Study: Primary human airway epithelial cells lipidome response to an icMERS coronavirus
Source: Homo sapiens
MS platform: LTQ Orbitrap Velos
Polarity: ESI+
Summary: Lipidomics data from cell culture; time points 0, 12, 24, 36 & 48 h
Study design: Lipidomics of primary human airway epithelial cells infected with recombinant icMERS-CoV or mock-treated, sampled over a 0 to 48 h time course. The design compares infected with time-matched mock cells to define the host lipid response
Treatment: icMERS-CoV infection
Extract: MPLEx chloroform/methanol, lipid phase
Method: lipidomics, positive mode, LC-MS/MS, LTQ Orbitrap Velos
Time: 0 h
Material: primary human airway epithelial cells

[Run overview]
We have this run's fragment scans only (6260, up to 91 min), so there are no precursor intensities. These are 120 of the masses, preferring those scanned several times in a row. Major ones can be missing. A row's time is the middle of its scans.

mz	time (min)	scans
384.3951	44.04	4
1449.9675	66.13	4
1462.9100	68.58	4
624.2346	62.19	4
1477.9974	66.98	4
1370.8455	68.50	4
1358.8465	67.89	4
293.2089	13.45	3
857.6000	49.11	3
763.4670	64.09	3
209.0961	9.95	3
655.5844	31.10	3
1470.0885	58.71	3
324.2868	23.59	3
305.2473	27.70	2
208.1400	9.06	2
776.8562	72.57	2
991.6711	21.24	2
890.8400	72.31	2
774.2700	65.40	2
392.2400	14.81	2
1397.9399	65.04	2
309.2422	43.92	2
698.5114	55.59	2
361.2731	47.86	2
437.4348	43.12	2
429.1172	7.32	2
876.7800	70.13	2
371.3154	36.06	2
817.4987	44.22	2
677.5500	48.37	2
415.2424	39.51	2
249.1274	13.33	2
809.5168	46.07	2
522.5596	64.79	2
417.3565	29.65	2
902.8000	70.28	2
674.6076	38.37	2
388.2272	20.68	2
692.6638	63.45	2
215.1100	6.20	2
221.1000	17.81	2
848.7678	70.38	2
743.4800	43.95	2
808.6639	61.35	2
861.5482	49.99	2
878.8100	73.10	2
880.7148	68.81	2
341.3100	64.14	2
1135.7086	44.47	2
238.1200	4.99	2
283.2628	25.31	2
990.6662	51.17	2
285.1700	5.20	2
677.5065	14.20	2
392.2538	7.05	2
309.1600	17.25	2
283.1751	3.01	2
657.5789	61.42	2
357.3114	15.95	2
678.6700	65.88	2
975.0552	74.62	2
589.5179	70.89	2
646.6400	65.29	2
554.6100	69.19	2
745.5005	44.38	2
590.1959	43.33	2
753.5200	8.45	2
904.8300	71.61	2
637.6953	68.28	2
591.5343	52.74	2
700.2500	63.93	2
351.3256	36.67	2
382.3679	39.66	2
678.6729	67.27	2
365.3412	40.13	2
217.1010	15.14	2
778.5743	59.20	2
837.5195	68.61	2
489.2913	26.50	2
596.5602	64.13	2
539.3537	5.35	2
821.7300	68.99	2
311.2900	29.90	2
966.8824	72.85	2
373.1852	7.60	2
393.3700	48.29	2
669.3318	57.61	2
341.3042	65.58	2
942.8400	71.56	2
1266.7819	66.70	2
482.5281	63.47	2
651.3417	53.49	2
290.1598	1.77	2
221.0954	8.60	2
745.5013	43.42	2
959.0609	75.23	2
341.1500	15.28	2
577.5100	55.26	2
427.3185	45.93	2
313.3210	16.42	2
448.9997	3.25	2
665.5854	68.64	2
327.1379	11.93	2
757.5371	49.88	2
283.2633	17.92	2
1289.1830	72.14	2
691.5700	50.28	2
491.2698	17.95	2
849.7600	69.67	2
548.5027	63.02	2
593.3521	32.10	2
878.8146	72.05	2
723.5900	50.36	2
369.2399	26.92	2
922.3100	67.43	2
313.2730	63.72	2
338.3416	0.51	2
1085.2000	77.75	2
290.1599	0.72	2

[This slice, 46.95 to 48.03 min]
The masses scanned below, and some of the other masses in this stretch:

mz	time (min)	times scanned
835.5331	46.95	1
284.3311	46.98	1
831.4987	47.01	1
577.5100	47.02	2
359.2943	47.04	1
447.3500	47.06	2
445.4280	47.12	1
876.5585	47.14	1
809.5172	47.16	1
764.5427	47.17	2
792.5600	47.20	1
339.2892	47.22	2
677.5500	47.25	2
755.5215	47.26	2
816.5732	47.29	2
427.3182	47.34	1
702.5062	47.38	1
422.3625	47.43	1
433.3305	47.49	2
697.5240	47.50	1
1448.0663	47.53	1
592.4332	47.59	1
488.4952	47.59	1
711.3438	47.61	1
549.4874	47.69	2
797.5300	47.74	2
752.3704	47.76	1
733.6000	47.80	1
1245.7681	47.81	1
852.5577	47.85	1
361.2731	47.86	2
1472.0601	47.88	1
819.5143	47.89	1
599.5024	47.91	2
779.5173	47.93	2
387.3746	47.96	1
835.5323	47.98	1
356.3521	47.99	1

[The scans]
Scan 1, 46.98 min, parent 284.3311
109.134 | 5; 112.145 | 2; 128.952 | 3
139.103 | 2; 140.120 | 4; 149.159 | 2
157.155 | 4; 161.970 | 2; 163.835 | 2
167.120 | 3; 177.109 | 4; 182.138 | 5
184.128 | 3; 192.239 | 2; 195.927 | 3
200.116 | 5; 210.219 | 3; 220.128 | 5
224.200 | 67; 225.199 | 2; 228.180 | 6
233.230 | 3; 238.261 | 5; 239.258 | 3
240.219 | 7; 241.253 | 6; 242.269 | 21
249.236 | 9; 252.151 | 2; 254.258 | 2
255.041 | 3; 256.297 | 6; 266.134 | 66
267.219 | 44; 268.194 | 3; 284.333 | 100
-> Ion formula probably C19H42N+. Some main peaks are unassigned, so the spectrum may be mixed.

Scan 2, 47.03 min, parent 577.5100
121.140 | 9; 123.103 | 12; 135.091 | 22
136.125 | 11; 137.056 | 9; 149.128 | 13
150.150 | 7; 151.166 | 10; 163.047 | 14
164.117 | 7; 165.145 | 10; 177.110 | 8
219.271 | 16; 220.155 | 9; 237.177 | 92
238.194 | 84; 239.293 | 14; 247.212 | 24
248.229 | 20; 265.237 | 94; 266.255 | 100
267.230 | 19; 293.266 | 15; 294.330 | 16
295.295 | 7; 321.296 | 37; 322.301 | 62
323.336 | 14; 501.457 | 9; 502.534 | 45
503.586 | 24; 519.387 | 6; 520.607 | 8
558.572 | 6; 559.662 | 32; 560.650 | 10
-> Small ions: 164.117 C9H14N3+, 135.091 C8H11N2+.

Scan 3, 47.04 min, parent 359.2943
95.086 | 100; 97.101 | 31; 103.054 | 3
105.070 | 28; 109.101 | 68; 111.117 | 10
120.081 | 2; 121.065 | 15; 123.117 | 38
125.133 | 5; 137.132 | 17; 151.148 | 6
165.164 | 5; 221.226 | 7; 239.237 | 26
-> The ion is C24H39O2+. Confidence 0.99.
Annotated peaks:
- 239.237 C16H31O+
- 221.226 C16H29+
- 165.164 C12H21+
- 151.148 C11H19+
- 137.132 C10H17+
- 125.133 C9H17+
- 123.117 C9H15+
- 121.065 C8H9O+
- 111.117 C8H15+
- 109.101 C8H13+
- 105.070 C8H9+
- 97.101 C7H13+
- 95.086 C7H11+
Possible structures (probability):
- 1-Phenyloctadecane-1,3-dione, CCCCCCCCCCCCCCCC(=O)CC(=O)c1ccccc1 as [M+H]+ (0.07)
- [(2R)-2-hydroxy-2-phenylethyl] hexadecanoate, CCCCCCCCCCCCCCCC(=O)OCC(O)c1ccccc1 as [M+H-H2O]+ (0.04)
- (4-ethenylphenyl) hexadecanoate, C=Cc1ccc(OC(=O)CCCCCCCCCCCCCCC)cc1 as [M+H]+ (0.03)
- [(Z)-2-phenylethenyl] hexadecanoate, CCCCCCCCCCCCCCCC(=O)OC=Cc1ccccc1 as [M+H]+ (in silico) (0.03)
- none of these (0.83)

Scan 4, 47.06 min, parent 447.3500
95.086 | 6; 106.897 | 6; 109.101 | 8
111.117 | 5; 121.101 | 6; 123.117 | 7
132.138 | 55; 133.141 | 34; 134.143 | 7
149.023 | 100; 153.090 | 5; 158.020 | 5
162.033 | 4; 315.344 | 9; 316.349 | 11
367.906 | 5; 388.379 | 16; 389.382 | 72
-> Small ions: 132.138 C7H18NO+, 123.117 C9H15+, 121.101 C9H13+, 111.117 C8H15+, 109.101 C8H13+, 95.086 C7H11+.

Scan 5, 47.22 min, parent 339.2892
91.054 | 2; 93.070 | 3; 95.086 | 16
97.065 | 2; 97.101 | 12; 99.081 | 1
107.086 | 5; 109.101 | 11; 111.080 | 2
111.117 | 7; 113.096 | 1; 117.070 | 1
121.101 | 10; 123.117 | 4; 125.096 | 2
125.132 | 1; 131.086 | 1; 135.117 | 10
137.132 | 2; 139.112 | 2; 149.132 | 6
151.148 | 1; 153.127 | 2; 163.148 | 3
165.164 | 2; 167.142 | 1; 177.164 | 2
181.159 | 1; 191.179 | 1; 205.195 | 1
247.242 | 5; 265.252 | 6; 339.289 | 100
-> The ion is C21H39O3+. Confidence 1.00.
Annotated peaks:
- 339.289 C21H39O3+ (precursor)
- 265.252 C18H33O+ loss of C3H6O2
- 247.242 C18H31+ loss of C3H8O3
- 191.179 C14H23+
- 177.164 C13H21+
- 167.142 C11H19O+
- 165.164 C12H21+
- 163.148 C12H19+
- 153.127 C10H17O+
- 151.148 C11H19+
- 149.132 C11H17+
- 139.112 C9H15O+
- 137.132 C10H17+
- 135.117 C10H15+
- 131.086 C10H11+
- 125.132 C9H17+
- 125.096 C8H13O+
- 123.117 C9H15+
- 121.101 C9H13+
- 117.070 C9H9+
- 113.096 C7H13O+
- 111.117 C8H15+
- 111.080 C7H11O+
- 109.101 C8H13+
- 107.086 C8H11+
- 99.081 C6H11O+
- 97.101 C7H13+
- 97.065 C6H9O+
- 95.086 C7H11+
- 93.070 C7H9+
- 91.054 C7H7+

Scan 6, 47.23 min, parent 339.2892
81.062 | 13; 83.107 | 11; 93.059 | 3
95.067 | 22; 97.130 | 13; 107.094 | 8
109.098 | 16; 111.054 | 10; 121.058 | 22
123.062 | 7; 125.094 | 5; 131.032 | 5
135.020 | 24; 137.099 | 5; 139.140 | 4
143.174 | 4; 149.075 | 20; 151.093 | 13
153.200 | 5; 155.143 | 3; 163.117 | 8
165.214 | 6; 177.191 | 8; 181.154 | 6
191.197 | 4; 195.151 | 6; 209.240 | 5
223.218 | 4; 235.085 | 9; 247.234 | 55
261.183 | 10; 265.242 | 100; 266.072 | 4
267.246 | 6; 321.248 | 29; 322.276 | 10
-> The ion is C21H39O3+. A better scan would help confirm this. Some main peaks are unassigned, so the spectrum may be mixed.

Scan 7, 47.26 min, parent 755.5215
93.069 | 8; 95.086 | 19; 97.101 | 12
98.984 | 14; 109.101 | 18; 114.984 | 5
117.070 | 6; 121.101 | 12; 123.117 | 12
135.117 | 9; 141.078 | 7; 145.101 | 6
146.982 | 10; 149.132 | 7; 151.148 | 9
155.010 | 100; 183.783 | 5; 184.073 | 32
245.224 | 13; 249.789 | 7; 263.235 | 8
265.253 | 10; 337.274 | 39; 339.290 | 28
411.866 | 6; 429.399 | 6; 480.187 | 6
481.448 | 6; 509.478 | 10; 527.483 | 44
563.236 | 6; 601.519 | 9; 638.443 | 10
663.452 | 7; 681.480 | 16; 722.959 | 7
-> Small ions: 151.148 C11H19+, 149.132 C11H17+, 145.101 C11H13+, 135.117 C10H15+, 123.117 C9H15+, 121.101 C9H13+, 117.070 C9H9+, 109.101 C8H13+, 97.101 C7H13+, 95.086 C7H11+, 93.069 C7H9+.

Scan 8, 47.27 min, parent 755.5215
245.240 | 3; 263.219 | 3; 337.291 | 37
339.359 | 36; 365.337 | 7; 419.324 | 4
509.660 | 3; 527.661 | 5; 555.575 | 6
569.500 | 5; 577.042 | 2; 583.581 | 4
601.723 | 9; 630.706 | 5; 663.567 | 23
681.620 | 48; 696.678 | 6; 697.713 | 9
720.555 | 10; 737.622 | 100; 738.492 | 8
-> Ion formula probably C42H76O9P+. A better scan would help confirm this. Some main peaks are unassigned, so the spectrum may be mixed.

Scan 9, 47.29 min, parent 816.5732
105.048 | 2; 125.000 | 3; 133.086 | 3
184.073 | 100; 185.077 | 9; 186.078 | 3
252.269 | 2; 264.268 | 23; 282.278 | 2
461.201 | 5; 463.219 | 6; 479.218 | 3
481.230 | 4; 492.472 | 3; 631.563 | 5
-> [M+H]+ of PS 38:2, C44H82NO10P. Confidence 0.93.
Annotated peaks:
- 631.563 C41H75O4+
- 264.268 C18H34N+
- 184.073 C5H15NO4P+

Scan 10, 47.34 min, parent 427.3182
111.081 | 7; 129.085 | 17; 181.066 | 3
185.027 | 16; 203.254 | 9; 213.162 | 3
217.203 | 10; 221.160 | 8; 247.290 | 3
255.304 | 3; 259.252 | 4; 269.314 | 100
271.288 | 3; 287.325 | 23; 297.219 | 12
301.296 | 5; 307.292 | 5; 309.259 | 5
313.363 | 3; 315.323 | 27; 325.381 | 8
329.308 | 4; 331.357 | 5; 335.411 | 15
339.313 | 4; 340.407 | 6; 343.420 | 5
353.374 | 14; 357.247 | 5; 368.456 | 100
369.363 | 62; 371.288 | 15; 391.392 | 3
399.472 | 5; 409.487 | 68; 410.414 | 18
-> Ion formula probably C26H44NaO3+. This ion alone may not settle the call. Some main peaks are unassigned, so the spectrum may be mixed.

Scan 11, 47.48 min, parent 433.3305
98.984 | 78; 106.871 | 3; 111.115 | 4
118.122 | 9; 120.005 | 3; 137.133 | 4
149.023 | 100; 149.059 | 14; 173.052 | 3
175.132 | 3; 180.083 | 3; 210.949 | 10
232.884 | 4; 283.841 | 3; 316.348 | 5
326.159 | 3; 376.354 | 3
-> Ion formula probably C27H45O4+. Confidence 0.58.
Annotated peaks:
- 149.059 C9H9O2+
- 149.023 C8H5O3+
Possible structures for C27H44O4 [M+H]+ (probability):
- 2-O-decyl 1-O-nonyl benzene-1,2-dicarboxylate, CCCCCCCCCCOC(=O)c1ccccc1C(=O)OCCCCCCCCC (0.16)
- none of these (0.84)

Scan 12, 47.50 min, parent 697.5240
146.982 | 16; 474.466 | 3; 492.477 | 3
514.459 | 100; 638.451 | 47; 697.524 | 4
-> [M+Na]+ of SM 32:1;O2, C37H75N2O6P. Confidence 0.97.
Annotated peaks:
- 697.524 C37H75N2NaO6P+ (precursor)
- 638.451 C34H66NNaO6P+ loss of C3H9N
- 146.982 C2H5NaO4P+

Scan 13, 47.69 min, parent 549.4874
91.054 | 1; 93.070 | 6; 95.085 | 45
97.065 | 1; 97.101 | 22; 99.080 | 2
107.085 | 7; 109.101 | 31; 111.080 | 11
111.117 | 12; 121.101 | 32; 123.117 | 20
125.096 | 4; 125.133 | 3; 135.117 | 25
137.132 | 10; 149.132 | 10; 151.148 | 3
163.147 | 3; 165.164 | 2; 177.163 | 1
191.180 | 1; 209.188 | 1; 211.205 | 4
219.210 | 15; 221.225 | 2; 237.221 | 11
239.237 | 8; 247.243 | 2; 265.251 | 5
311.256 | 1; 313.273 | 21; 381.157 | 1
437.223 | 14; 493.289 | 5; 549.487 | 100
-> Ion C35H65O4+, likely [M+H-H2O]+ of C35H66O5; structure open. Confidence 0.90.
Annotated peaks:
- 549.487 C35H65O4+ (precursor)
- 313.273 C19H37O3+
- 265.251 C18H33O+
- 239.237 C16H31O+
- 237.221 C16H29O+
- 219.210 C16H27+
- 211.205 C14H27O+
- 163.147 C12H19+
- 151.148 C11H19+
- 149.132 C11H17+
- 137.132 C10H17+
- 135.117 C10H15+
- 125.133 C9H17+
- 125.096 C8H13O+
- 123.117 C9H15+
- 121.101 C9H13+
- 111.117 C8H15+
- 111.080 C7H11O+
- 109.101 C8H13+
- 107.085 C8H11+
- 99.080 C6H11O+
- 97.101 C7H13+
- 95.085 C7H11+
- 93.070 C7H9+

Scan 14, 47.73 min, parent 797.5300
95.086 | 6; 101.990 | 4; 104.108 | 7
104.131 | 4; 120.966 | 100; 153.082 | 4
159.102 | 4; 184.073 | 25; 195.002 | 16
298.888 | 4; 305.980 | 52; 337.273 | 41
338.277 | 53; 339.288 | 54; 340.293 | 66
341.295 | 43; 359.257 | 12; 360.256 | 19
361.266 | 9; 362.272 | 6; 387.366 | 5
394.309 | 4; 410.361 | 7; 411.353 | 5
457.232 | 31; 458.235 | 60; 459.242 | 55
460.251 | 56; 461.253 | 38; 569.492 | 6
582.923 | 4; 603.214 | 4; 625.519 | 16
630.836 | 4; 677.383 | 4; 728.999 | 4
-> Ion formula probably C44H78O10P+. This ion alone may not settle the call. Some main peaks are unassigned, so the spectrum may be mixed.

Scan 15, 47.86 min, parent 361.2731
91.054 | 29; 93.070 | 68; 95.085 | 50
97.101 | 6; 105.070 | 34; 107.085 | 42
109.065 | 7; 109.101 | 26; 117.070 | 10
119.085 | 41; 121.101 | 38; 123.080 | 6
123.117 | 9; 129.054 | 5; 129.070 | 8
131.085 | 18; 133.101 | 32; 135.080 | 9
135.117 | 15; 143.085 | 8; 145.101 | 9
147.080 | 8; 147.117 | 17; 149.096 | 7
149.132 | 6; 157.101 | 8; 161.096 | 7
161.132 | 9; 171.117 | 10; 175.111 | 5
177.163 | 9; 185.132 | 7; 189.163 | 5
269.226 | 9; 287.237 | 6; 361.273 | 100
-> The ion is C23H37O3+. Confidence 1.00.
Annotated peaks:
- 361.273 C23H37O3+ (precursor)
- 287.237 C20H31O+ loss of C3H6O2
- 269.226 C20H29+ loss of C3H8O3
- 189.163 C14H21+
- 185.132 C14H17+
- 177.163 C13H21+
- 175.111 C12H15O+
- 171.117 C13H15+
- 161.132 C12H17+
- 161.096 C11H13O+
- 157.101 C12H13+
- 149.132 C11H17+
- 149.096 C10H13O+
- 147.117 C11H15+
- 147.080 C10H11O+
- 145.101 C11H13+
- 143.085 C11H11+
- 135.117 C10H15+
- 135.080 C9H11O+
- 133.101 C10H13+
- 131.085 C10H11+
- 129.070 C10H9+
- 129.054 C6H9O3+
- 123.117 C9H15+
- 123.080 C8H11O+
- 121.101 C9H13+
- 119.085 C9H11+
- 117.070 C9H9+
- 109.101 C8H13+
- 109.065 C7H9O+
- 107.085 C8H11+
- 105.070 C8H9+
- 97.101 C7H13+
- 95.085 C7H11+
- 93.070 C7H9+
- 91.054 C7H7+

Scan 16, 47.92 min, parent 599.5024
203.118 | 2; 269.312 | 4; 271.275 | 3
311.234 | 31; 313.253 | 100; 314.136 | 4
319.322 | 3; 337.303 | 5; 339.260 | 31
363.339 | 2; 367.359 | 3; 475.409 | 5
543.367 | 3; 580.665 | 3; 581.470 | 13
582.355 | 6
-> Ion formula probably C39H67O4+. Confidence 0.61.
Annotated peaks:
- 313.253 C22H33O+

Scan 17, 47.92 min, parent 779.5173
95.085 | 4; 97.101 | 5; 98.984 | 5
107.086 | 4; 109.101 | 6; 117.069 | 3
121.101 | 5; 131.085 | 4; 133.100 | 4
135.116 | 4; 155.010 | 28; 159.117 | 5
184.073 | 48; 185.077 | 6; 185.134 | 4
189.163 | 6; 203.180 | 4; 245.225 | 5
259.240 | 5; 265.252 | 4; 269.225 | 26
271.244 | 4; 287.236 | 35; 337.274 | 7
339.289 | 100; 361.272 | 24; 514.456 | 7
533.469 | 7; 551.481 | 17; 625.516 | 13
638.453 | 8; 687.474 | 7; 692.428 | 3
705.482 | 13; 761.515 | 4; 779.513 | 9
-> Small ions: 121.101 C9H13+, 109.101 C8H13+, 97.101 C7H13+.

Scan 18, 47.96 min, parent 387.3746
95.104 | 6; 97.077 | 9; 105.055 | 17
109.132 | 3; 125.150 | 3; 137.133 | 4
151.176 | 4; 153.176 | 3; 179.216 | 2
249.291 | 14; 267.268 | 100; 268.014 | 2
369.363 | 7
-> Small ions: 105.055 C4H9O3+, 97.077 C5H9N2+.

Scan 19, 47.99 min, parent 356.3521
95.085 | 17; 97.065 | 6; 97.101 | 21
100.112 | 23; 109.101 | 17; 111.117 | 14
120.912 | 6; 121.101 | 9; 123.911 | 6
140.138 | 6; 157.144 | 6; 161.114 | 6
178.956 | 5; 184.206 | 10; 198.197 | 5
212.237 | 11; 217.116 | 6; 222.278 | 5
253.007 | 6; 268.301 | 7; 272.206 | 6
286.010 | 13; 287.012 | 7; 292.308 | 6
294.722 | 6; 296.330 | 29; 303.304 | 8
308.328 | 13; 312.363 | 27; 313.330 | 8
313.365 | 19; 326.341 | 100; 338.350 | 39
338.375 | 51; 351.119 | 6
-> The ion is C22H46NO2+. Confidence 0.97.
Annotated peaks:
- 326.341 C21H44NO+ loss of CH2O
- 312.363 C21H46N+ loss of CO2
- 303.304 C22H39+ loss of 2 H2O + NH3
- 296.330 C20H42N+ loss of C2H4O2
- 268.301 C18H38N+ loss of C4H8O2
- 212.237 C14H30N+
- 184.206 C12H26N+
- 121.101 C9H13+
- 111.117 C8H15+
- 109.101 C8H13+
- 100.112 C6H14N+
- 97.101 C7H13+
- 97.065 C6H9O+
- 95.085 C7H11+

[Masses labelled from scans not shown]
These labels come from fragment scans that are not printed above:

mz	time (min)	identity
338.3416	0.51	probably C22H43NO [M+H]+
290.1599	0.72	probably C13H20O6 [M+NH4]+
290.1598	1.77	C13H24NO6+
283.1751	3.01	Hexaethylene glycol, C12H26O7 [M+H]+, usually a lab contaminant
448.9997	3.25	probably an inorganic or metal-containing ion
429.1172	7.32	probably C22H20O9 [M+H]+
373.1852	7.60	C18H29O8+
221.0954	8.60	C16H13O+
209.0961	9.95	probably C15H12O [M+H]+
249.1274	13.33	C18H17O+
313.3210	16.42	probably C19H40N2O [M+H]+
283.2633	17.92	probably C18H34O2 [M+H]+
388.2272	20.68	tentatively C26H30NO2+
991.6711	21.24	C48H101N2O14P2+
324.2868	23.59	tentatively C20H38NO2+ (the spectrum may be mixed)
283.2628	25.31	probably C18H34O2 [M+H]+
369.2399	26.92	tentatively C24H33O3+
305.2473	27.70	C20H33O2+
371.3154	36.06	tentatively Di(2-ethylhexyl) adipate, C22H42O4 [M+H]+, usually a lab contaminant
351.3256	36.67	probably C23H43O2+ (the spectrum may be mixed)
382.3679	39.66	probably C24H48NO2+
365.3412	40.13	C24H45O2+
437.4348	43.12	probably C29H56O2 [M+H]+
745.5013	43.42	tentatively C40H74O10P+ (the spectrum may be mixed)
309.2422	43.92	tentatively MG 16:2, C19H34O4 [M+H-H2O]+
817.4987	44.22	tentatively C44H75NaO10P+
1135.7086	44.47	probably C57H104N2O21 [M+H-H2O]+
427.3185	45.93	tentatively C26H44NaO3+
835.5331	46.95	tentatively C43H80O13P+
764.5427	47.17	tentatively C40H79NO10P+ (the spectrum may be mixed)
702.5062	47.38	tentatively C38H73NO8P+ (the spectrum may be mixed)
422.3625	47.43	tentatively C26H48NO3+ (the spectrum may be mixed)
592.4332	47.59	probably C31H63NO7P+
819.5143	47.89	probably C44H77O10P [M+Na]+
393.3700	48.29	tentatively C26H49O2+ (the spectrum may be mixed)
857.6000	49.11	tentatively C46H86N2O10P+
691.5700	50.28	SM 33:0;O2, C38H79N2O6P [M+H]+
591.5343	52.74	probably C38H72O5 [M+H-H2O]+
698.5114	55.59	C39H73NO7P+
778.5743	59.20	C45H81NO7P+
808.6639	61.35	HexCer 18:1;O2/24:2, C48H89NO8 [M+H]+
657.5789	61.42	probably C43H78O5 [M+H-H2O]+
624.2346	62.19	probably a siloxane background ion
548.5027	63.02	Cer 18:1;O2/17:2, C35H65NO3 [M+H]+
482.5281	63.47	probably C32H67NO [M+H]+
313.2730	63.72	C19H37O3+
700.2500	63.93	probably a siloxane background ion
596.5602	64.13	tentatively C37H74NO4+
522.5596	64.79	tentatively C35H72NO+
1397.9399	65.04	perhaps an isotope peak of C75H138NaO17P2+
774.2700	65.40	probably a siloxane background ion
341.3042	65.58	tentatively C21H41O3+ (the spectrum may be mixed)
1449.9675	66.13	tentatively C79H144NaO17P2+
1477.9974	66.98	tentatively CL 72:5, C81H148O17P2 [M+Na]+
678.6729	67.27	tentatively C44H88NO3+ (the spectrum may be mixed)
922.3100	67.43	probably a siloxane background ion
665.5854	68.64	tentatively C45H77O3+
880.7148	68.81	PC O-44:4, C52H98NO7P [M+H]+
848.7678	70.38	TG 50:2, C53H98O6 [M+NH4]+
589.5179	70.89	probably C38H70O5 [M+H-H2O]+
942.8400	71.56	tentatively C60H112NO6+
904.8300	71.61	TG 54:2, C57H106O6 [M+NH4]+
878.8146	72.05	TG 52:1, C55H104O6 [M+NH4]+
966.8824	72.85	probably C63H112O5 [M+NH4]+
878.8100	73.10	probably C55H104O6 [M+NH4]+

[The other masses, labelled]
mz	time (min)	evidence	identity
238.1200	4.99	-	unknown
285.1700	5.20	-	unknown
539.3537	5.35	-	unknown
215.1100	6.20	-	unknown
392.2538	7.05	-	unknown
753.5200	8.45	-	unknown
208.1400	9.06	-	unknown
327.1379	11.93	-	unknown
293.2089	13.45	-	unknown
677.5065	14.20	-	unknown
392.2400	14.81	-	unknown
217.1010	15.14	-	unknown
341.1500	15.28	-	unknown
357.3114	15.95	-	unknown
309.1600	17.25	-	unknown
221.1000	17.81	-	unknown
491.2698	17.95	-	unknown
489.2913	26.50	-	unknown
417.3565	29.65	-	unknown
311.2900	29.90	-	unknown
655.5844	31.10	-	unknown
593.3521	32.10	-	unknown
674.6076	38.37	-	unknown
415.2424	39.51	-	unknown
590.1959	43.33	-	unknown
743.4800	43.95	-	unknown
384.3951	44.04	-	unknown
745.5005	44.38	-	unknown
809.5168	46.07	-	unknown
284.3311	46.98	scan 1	tentatively C19H42N+ (the spectrum may be mixed)
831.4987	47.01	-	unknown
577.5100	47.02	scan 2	unknown
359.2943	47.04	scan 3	C24H39O2+
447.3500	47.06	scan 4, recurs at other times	unknown (perhaps background, or a peak's tail)
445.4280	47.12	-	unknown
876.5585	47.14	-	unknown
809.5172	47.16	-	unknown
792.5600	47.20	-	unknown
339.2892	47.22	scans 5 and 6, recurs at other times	C21H39O3+ (perhaps background, or a peak's tail)
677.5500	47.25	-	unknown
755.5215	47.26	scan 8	tentatively C42H76O9P+ (the spectrum may be mixed)
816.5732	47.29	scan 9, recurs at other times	PS 38:2, C44H82NO10P [M+H]+ (perhaps background, or a peak's tail)
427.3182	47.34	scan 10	tentatively C26H44NaO3+ (the spectrum may be mixed)
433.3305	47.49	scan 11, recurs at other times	tentatively C27H45O4+ (perhaps background, or a peak's tail)
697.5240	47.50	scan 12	SM 32:1;O2, C37H75N2O6P [M+Na]+
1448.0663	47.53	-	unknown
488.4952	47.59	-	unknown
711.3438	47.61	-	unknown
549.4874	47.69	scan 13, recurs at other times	probably C35H66O5 [M+H-H2O]+ (perhaps background, or a peak's tail)
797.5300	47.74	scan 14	tentatively C44H78O10P+ (the spectrum may be mixed)
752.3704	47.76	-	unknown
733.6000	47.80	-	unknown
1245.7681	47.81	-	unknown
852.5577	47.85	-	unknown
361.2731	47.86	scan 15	C23H37O3+
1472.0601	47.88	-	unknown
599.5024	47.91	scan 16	tentatively C39H67O4+
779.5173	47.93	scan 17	unknown
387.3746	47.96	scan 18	unknown
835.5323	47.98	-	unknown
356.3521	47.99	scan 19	C22H46NO2+
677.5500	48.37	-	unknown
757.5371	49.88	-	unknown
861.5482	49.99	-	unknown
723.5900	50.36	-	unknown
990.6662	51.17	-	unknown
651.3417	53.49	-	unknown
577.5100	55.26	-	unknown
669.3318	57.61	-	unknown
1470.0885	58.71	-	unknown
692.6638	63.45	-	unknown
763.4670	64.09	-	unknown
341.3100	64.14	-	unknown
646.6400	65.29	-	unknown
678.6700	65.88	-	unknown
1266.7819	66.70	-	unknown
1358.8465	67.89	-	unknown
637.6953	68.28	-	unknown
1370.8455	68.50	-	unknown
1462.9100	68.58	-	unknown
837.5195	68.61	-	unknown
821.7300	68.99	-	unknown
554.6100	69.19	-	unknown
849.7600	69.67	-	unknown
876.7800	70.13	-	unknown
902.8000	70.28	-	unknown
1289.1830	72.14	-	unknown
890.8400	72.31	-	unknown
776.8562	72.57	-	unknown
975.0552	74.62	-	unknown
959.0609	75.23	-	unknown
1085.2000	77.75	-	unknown